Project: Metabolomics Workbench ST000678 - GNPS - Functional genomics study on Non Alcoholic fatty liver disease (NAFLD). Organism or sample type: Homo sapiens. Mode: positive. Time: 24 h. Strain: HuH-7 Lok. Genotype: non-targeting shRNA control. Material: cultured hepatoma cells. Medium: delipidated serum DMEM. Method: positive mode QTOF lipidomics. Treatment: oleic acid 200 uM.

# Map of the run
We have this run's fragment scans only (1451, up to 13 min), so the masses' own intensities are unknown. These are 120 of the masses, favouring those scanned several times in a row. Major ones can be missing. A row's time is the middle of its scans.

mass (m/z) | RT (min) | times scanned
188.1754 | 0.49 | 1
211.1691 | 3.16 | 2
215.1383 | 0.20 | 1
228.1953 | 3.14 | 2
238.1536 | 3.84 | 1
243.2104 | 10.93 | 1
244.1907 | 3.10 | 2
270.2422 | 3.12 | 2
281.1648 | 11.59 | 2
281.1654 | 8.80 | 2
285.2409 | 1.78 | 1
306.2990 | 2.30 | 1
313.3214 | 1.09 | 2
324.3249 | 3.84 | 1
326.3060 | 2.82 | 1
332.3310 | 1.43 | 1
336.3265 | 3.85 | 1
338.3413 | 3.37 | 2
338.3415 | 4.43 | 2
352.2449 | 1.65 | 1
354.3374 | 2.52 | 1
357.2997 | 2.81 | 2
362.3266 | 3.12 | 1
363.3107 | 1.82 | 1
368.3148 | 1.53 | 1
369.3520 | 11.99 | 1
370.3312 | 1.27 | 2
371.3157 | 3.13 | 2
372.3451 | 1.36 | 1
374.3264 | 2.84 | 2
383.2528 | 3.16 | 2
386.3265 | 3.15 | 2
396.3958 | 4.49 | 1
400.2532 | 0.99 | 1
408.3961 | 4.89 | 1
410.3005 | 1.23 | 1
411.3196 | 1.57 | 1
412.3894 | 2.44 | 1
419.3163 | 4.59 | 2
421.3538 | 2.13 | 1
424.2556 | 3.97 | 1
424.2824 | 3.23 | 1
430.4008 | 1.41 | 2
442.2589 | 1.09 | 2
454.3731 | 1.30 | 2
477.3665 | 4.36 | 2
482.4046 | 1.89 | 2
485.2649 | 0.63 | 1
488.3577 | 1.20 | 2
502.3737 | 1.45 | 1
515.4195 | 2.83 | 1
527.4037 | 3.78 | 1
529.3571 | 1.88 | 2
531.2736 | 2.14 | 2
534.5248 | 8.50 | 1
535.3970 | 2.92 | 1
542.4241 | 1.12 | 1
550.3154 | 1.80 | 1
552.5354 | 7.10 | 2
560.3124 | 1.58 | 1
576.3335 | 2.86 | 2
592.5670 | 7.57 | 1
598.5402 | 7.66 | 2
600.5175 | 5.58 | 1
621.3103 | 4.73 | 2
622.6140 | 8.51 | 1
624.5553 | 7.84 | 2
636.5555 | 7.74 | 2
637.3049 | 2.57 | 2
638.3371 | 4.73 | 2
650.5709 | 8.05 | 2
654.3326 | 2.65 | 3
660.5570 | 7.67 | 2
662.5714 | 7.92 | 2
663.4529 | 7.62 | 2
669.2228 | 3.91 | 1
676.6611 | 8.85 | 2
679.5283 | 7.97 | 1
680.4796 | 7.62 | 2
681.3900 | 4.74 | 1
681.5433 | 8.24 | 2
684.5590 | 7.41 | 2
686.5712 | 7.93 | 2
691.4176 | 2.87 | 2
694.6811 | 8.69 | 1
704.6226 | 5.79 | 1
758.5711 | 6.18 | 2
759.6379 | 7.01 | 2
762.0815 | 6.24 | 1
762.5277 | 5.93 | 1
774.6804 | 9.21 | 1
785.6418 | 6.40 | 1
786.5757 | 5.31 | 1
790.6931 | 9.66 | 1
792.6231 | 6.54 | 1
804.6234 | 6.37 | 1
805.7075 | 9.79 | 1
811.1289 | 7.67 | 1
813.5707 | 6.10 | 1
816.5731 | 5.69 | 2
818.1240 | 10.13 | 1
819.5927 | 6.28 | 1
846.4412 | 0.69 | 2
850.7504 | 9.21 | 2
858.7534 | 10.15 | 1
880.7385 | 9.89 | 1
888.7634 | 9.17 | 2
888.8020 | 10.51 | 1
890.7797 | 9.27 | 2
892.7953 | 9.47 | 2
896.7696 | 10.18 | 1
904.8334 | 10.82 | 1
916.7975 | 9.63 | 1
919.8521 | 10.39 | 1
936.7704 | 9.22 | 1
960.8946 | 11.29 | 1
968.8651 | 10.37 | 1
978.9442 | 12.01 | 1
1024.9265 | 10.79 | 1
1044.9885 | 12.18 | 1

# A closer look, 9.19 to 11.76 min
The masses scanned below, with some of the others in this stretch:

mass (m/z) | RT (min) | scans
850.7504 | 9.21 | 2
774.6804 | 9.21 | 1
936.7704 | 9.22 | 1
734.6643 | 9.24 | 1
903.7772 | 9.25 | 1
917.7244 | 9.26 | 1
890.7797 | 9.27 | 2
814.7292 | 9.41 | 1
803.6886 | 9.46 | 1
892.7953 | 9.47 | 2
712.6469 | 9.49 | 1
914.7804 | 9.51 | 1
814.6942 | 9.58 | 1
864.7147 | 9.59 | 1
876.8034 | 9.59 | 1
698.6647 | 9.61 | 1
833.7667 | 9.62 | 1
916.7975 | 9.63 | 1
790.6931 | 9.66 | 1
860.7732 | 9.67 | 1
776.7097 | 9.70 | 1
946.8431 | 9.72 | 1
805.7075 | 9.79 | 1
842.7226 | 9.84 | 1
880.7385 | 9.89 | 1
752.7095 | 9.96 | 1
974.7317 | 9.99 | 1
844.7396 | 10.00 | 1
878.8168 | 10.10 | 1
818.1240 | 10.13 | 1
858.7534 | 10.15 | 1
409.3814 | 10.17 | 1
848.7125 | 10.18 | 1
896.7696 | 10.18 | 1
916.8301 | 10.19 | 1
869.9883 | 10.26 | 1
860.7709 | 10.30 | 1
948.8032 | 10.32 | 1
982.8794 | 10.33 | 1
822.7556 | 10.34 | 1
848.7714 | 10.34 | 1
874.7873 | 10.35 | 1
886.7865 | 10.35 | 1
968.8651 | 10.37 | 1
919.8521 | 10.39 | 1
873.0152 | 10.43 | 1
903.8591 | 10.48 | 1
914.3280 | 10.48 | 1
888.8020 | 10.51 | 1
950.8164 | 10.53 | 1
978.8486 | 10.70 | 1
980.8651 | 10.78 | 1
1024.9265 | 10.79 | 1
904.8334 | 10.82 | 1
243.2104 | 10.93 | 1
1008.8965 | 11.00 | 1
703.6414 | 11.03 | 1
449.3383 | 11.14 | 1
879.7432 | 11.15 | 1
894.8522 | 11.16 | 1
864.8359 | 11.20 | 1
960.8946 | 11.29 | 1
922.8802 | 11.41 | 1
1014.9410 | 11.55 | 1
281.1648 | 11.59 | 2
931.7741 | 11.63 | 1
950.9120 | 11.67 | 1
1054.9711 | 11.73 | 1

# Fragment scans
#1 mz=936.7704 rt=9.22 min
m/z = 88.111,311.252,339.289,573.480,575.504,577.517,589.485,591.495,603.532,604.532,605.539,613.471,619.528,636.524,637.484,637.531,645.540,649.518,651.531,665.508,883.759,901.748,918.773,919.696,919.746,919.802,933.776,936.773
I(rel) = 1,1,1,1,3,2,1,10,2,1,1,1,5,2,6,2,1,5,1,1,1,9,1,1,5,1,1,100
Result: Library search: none. No formula scored well. Neutral losses: NH3 to 919.746. Small ions: 88.111 C5H14N+.

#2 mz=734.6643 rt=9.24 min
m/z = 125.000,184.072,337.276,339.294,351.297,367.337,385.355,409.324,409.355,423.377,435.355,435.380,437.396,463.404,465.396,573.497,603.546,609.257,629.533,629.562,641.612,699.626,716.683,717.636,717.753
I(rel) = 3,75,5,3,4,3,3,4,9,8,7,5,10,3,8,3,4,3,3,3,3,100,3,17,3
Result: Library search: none. No formula scored well. Neutral losses: NH3 to 717.636, H2O + NH3 to 699.626.

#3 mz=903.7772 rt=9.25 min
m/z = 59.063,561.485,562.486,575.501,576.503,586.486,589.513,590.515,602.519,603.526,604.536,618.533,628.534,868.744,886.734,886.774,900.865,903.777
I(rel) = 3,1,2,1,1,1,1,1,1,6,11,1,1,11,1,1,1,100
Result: Tentative composition C55H103N2O7+. This ion alone may not settle the call.
Peaks: 562.486 C35H64NO4+ | 586.486 C37H64NO4+ | 589.513 C33H69N2O6+ | 590.515 C37H68NO4+ | 603.526 C34H71N2O6+ | 903.777 precursor

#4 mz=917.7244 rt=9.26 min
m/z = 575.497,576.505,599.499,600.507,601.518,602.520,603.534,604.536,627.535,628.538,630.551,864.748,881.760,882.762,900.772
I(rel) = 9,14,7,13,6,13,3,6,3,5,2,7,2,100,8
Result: Tentative composition C57H98NaO7+. This ion alone may not settle the call.

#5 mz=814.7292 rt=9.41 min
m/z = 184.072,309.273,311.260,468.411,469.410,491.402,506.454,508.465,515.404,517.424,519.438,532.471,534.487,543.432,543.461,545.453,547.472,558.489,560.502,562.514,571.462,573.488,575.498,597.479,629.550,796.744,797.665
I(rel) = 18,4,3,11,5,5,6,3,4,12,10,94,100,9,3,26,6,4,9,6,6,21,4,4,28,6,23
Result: Tentative composition C52H96NO5+.
Peaks: 506.454 C32H60NO3+ | 517.424 C33H57O4+ | 519.438 C33H59O4+ | 532.471 C34H62NO3+ | 534.487 C34H64NO3+ | 545.453 C35H61O4+ | 547.472 C35H63O4+ | 558.489 C36H64NO3+ | 560.502 C36H66NO3+ | 573.488 C37H65O4+ | 629.550 C41H73O4+

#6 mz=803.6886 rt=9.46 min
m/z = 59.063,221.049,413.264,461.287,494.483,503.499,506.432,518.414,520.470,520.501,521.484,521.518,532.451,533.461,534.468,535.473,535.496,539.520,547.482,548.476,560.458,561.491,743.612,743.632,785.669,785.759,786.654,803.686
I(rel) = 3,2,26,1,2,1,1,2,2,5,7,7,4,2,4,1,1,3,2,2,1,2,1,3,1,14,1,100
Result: Tentative composition C49H91N2O6+. This ion alone may not settle the call.
Peaks: 413.264 C21H37N2O6+ | 520.470 C33H62NO3+ | 520.501 C38H64+• | 532.451 C34H60O4+• | 539.520 C38H67O+ | 547.482 C34H63N2O3+ | 561.491 C36H65O4+ | 743.632 C46H83N2O5+ | 803.686 precursor

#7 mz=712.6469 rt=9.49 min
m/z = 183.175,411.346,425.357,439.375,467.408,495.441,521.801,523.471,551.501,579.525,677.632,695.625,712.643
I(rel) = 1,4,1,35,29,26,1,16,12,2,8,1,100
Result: Ion formula C43H86NO6+; adduct and structure open. Class: Glycerolipids.
Peaks: 411.346 C25H47O4+ | 439.375 C27H51O4+ | 467.408 C29H55O4+ | 495.441 C31H59O4+ | 523.471 C33H63O4+ | 551.501 C35H67O4+ | 712.643 precursor

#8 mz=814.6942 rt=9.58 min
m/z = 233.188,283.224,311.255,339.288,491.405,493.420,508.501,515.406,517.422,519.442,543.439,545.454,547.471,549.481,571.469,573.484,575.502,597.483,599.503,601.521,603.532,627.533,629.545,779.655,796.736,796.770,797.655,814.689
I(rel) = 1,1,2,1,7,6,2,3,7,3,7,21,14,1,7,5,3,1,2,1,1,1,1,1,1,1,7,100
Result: Ion formula C51H92NO6+; adduct and structure open. Class: Glycerolipids.
Peaks: 339.288 C21H39O3+ | 515.406 C33H55O4+ | 517.422 C33H57O4+ | 519.442 C33H59O4+ | 543.439 C35H59O4+ | 545.454 C35H61O4+ | 547.471 C35H63O4+ | 571.469 C37H63O4+ | 573.484 C37H65O4+ | 575.502 C37H67O4+ | 597.483 C39H65O4+ | 599.503 C39H67O4+ | 603.532 C39H71O4+ | 627.533 C41H71O4+ | 779.655 C51H87O5+ | 814.689 precursor

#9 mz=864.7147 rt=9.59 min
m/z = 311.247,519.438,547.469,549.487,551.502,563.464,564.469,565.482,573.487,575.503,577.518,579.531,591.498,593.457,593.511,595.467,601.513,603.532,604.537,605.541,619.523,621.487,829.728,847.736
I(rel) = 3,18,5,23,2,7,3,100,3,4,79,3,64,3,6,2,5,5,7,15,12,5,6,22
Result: Likely formula C55H90O6 ([M+NH4]+, ion C55H94NO6+). Class: Glycerolipids.
Peaks: 519.438 C33H59O4+ | 547.469 C35H63O4+ | 549.487 C35H65O4+ | 563.464 C35H63O5+ | 565.482 C35H65O5+ | 575.503 C37H67O4+ | 577.518 C37H69O4+ | 591.498 C37H67O5+ | 593.511 C37H69O5+ | 603.532 C39H71O4+ | 621.487 C41H65O4+

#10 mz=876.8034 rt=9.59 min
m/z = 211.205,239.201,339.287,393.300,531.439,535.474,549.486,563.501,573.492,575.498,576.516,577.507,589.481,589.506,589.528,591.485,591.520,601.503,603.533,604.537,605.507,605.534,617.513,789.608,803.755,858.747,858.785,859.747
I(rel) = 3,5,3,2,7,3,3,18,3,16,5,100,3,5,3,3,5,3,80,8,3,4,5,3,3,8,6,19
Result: Ion formula C55H106NO6+; adduct and structure open. Class: Glycerolipids.
Peaks: 239.201 C15H27O2+ | 563.501 C36H67O4+ | 576.516 C33H70NO6+ | 577.507 C36H67NO4+• | 603.533 C39H71O4+ | 858.785 C55H104NO5+

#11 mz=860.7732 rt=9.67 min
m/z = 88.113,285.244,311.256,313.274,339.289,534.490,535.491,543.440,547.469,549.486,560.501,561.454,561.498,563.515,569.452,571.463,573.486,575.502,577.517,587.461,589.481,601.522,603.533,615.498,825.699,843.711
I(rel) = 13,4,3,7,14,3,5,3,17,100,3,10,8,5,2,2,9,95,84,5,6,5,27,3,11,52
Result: Ion formula C54H102NO6+; adduct and structure open. Class: Glycerolipids.
Peaks: 313.274 C19H37O3+ | 339.289 C21H39O3+ | 547.469 C35H63O4+ | 549.486 C35H65O4+ | 561.454 C35H61O5+ | 573.486 C37H65O4+ | 575.502 C37H67O4+ | 577.517 C37H69O4+ | 589.481 C37H65O5+ | 601.522 C39H69O4+ | 603.533 C39H71O4+

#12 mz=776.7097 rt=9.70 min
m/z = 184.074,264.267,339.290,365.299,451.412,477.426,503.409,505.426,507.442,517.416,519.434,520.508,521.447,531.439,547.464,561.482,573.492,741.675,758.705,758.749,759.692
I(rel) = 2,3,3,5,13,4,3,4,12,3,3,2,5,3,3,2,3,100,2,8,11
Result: Likely formula C49H90O5 ([M+NH4]+, ion C49H94NO5+). Class: Glycerolipids.
Peaks: 451.412 C29H55O3+ | 477.426 C31H57O3+ | 507.442 C32H59O4+ | 741.675 C49H89O4+

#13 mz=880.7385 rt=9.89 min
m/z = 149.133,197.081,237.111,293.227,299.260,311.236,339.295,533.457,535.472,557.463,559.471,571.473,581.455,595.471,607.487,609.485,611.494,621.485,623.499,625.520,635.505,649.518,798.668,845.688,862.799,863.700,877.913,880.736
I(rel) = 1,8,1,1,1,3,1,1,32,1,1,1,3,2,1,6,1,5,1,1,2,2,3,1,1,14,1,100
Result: The ion is best explained as C56H98NO6+.
Peaks: 197.081 C10H13O4+ | 311.236 C22H31O+ | 535.472 C34H63O4+ | 559.471 C36H63O4+ | 581.455 C38H61O4+ | 595.471 C39H63O4+ | 609.485 C40H65O4+ | 621.485 C41H65O4+ | 635.505 C42H67O4+ | 649.518 C43H69O4+ | 880.736 precursor

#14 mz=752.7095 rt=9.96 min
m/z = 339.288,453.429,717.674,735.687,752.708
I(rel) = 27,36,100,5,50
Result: Likely formula C47H90O5 ([M+NH4]+, ion C47H94NO5+). Class: Glycerolipids.
Peaks: 339.288 C21H39O3+ | 453.429 C29H57O3+ | 717.674 C47H89O4+ | 735.687 C47H91O5+ | 752.708 precursor

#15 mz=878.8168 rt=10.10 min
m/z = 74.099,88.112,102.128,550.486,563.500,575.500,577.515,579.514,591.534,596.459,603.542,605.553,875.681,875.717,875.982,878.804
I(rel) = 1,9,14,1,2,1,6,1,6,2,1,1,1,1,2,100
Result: Tentative composition C55H108NO6+.
Peaks: 550.486 C34H64NO4+ | 563.500 C36H67O4+ | 577.515 C37H69O4+ | 591.534 C38H71O4+ | 605.553 C39H73O4+

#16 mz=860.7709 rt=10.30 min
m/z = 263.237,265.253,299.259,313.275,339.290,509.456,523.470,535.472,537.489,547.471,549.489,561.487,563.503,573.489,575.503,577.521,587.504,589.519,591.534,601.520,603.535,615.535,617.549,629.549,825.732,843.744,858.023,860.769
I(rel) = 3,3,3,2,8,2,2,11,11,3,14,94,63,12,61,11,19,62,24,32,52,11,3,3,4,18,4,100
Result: Lipid: TG 51:3 (C54H98O6, [M+NH4]+). Sum composition; the individual chains are not resolved.
Peaks: 339.290 C21H39O3+ | 535.472 C34H63O4+ | 537.489 C34H65O4+ | 549.489 C35H65O4+ | 561.487 C36H65O4+ | 563.503 C36H67O4+ | 573.489 C37H65O4+ | 575.503 C37H67O4+ | 577.521 C37H69O4+ | 587.504 C38H67O4+ | 589.519 C38H69O4+ | 591.534 C38H71O4+ | 601.520 C39H69O4+ | 603.535 C39H71O4+ | 615.535 C40H71O4+ | 825.732 C54H97O5+ | 843.744 C54H99O6+ | 860.769 precursor

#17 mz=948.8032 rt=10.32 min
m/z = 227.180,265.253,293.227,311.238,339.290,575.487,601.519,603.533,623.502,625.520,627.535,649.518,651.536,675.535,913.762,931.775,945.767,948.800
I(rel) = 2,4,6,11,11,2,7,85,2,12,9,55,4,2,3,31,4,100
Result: triacylglycerol; TG 58:8; C61H102O6; [M+NH4]+.
Peaks: 265.253 C18H33O+ | 293.227 C22H29+ | 311.238 C22H31O+ | 339.290 C21H39O3+ | 601.519 C39H69O4+ | 603.533 C39H71O4+ | 625.520 C41H69O4+ | 627.535 C41H71O4+ | 649.518 C43H69O4+ | 651.536 C43H71O4+ | 931.775 C61H103O6+ | 948.800 precursor

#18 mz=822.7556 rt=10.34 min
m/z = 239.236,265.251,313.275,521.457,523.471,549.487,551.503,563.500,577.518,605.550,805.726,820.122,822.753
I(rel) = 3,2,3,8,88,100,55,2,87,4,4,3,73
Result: Level 3: TG 48:1 | C51H96O6 | [M+NH4]+.
Peaks: 521.457 C33H61O4+ | 523.471 C33H63O4+ | 549.487 C35H65O4+ | 551.503 C35H67O4+ | 577.518 C37H69O4+ | 605.550 C39H73O4+ | 805.726 C51H97O6+ | 822.753 precursor

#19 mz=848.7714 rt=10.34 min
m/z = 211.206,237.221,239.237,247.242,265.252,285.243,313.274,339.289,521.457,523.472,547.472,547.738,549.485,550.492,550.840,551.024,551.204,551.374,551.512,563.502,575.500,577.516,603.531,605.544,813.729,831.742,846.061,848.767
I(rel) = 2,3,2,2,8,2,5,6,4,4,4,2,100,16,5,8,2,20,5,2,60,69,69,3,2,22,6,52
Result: Lipid: TG 50:2 (C53H98O6, [M+NH4]+).
Peaks: 265.252 C18H33O+ | 313.274 C19H37O3+ | 339.289 C21H39O3+ | 523.472 C33H63O4+ | 547.472 C35H63O4+ | 549.485 C35H65O4+ | 575.500 C37H67O4+ | 577.516 C37H69O4+ | 603.531 C39H71O4+ | 831.742 C53H99O6+ | 848.767 precursor

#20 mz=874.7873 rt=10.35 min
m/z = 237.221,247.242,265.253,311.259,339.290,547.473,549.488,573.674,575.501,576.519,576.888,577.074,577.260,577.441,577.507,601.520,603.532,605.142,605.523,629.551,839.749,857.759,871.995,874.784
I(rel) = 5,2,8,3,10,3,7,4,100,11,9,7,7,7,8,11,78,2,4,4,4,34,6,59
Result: triacylglycerol; TG 52:3; C55H100O6; [M+NH4]+. Sum composition; the individual chains are not resolved.
Peaks: 237.221 C16H29O+ | 265.253 C18H33O+ | 339.290 C21H39O3+ | 549.488 C35H65O4+ | 575.501 C37H67O4+ | 576.519 C33H70NO6+ | 601.520 C39H69O4+ | 603.532 C39H71O4+ | 629.551 C41H73O4+ | 857.759 C55H101O6+ | 874.784 precursor

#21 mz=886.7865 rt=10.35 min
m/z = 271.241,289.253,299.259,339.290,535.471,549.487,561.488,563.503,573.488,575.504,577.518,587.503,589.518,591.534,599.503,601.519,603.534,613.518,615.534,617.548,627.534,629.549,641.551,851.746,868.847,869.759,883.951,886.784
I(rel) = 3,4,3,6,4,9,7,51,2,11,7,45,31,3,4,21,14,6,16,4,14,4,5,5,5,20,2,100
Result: Level 3: TG 53:4 | C56H100O6 | [M+NH4]+. Only the total of carbons and double bonds is known.
Peaks: 271.241 C20H31+ | 289.253 C20H33O+ | 299.259 C18H35O3+ | 339.290 C21H39O3+ | 535.471 C34H63O4+ | 549.487 C35H65O4+ | 561.488 C36H65O4+ | 563.503 C36H67O4+ | 575.504 C37H67O4+ | 577.518 C37H69O4+ | 587.503 C38H67O4+ | 589.518 C38H69O4+ | 591.534 C38H71O4+ | 599.503 C39H67O4+ | 601.519 C39H69O4+ | 603.534 C39H71O4+ | 613.518 C40H69O4+ | 615.534 C40H71O4+ | 617.548 C40H73O4+ | 627.534 C41H71O4+ | 629.549 C41H73O4+ | 641.551 C42H73O4+ | 851.746 C56H99O5+ | 869.759 C56H101O6+ | 886.784 precursor

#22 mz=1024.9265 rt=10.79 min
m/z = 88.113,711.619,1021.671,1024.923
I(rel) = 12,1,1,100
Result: Tentative composition C66H122NO6+.

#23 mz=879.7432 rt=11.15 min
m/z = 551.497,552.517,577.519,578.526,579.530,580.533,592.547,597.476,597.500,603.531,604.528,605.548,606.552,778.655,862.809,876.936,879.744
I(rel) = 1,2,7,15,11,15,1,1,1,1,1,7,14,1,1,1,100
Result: Tentative composition C55H100NaO6+. This ion alone may not settle the call.
Peaks: 551.497 C33H68NaO4+ | 879.744 precursor

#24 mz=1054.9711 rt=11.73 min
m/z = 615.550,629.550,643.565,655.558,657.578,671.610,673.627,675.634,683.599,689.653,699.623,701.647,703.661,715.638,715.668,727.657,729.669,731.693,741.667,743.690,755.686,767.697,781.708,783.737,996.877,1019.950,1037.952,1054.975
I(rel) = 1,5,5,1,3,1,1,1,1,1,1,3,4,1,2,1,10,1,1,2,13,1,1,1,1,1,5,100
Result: Likely formula C68H124O6 ([M+NH4]+, ion C68H128NO6+). Class: Glycerolipids.
Peaks: 629.550 C41H73O4+ | 643.565 C42H75O4+ | 657.578 C43H77O4+ | 683.599 C45H79O4+ | 701.647 C46H85O4+ | 703.661 C46H87O4+ | 727.657 C48H87O4+ | 731.693 C48H91O4+ | 743.690 C49H91O4+ | 755.686 C50H91O4+ | 781.708 C52H93O4+ | 1037.952 C68H125O6+ | 1054.975 precursor

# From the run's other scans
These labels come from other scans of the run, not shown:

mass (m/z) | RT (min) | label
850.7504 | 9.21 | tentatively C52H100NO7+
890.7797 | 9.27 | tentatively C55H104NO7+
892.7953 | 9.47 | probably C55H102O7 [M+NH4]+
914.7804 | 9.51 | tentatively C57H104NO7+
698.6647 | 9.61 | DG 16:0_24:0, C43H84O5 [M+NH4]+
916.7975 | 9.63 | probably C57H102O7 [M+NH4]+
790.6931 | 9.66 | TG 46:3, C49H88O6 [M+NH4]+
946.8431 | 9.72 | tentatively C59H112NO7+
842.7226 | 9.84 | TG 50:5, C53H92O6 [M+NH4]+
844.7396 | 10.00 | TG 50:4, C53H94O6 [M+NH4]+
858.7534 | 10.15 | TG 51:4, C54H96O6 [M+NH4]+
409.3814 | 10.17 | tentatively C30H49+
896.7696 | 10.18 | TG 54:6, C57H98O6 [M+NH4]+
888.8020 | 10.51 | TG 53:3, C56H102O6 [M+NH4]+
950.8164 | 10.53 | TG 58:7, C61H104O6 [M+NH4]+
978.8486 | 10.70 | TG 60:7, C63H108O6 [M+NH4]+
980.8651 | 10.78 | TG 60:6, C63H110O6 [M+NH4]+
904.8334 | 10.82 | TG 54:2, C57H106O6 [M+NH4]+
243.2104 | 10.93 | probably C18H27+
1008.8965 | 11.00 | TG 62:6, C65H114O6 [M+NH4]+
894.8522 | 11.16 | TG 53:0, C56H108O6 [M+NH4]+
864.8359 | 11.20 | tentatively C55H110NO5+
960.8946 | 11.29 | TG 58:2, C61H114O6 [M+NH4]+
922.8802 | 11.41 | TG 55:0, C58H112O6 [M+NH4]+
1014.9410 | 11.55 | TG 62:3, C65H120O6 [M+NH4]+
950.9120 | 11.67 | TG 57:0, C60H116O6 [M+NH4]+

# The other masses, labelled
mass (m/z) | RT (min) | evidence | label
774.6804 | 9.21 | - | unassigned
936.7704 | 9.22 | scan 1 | unassigned
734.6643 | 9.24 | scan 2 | unassigned
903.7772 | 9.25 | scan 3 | tentatively C55H103N2O7+
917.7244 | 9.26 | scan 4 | tentatively C57H98NaO7+
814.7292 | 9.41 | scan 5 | tentatively C52H96NO5+
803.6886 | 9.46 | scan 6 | tentatively C49H91N2O6+
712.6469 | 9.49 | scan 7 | C43H86NO6+
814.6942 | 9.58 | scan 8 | C51H92NO6+
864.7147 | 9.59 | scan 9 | probably C55H90O6 [M+NH4]+
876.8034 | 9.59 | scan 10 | C55H106NO6+
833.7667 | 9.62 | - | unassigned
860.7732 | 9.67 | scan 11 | C54H102NO6+
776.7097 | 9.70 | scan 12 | probably C49H90O5 [M+NH4]+
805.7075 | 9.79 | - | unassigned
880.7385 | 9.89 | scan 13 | C56H98NO6+
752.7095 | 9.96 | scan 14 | probably C47H90O5 [M+NH4]+
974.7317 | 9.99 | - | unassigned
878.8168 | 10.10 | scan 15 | tentatively C55H108NO6+
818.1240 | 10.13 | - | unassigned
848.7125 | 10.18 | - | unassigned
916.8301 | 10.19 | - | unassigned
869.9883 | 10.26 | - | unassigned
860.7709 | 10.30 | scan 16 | TG 51:3, C54H98O6 [M+NH4]+
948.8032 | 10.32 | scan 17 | TG 58:8, C61H102O6 [M+NH4]+
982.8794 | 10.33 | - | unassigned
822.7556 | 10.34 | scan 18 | TG 48:1, C51H96O6 [M+NH4]+
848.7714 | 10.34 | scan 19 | TG 50:2, C53H98O6 [M+NH4]+
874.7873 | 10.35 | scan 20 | TG 52:3, C55H100O6 [M+NH4]+
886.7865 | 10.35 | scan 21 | TG 53:4, C56H100O6 [M+NH4]+
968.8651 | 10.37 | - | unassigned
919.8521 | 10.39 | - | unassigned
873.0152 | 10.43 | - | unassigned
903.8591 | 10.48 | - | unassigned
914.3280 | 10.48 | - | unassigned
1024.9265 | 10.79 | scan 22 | tentatively C66H122NO6+
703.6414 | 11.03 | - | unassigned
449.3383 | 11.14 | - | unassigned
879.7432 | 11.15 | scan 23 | tentatively C55H100NaO6+
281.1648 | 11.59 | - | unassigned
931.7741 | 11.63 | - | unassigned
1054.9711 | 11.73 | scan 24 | probably C68H124O6 [M+NH4]+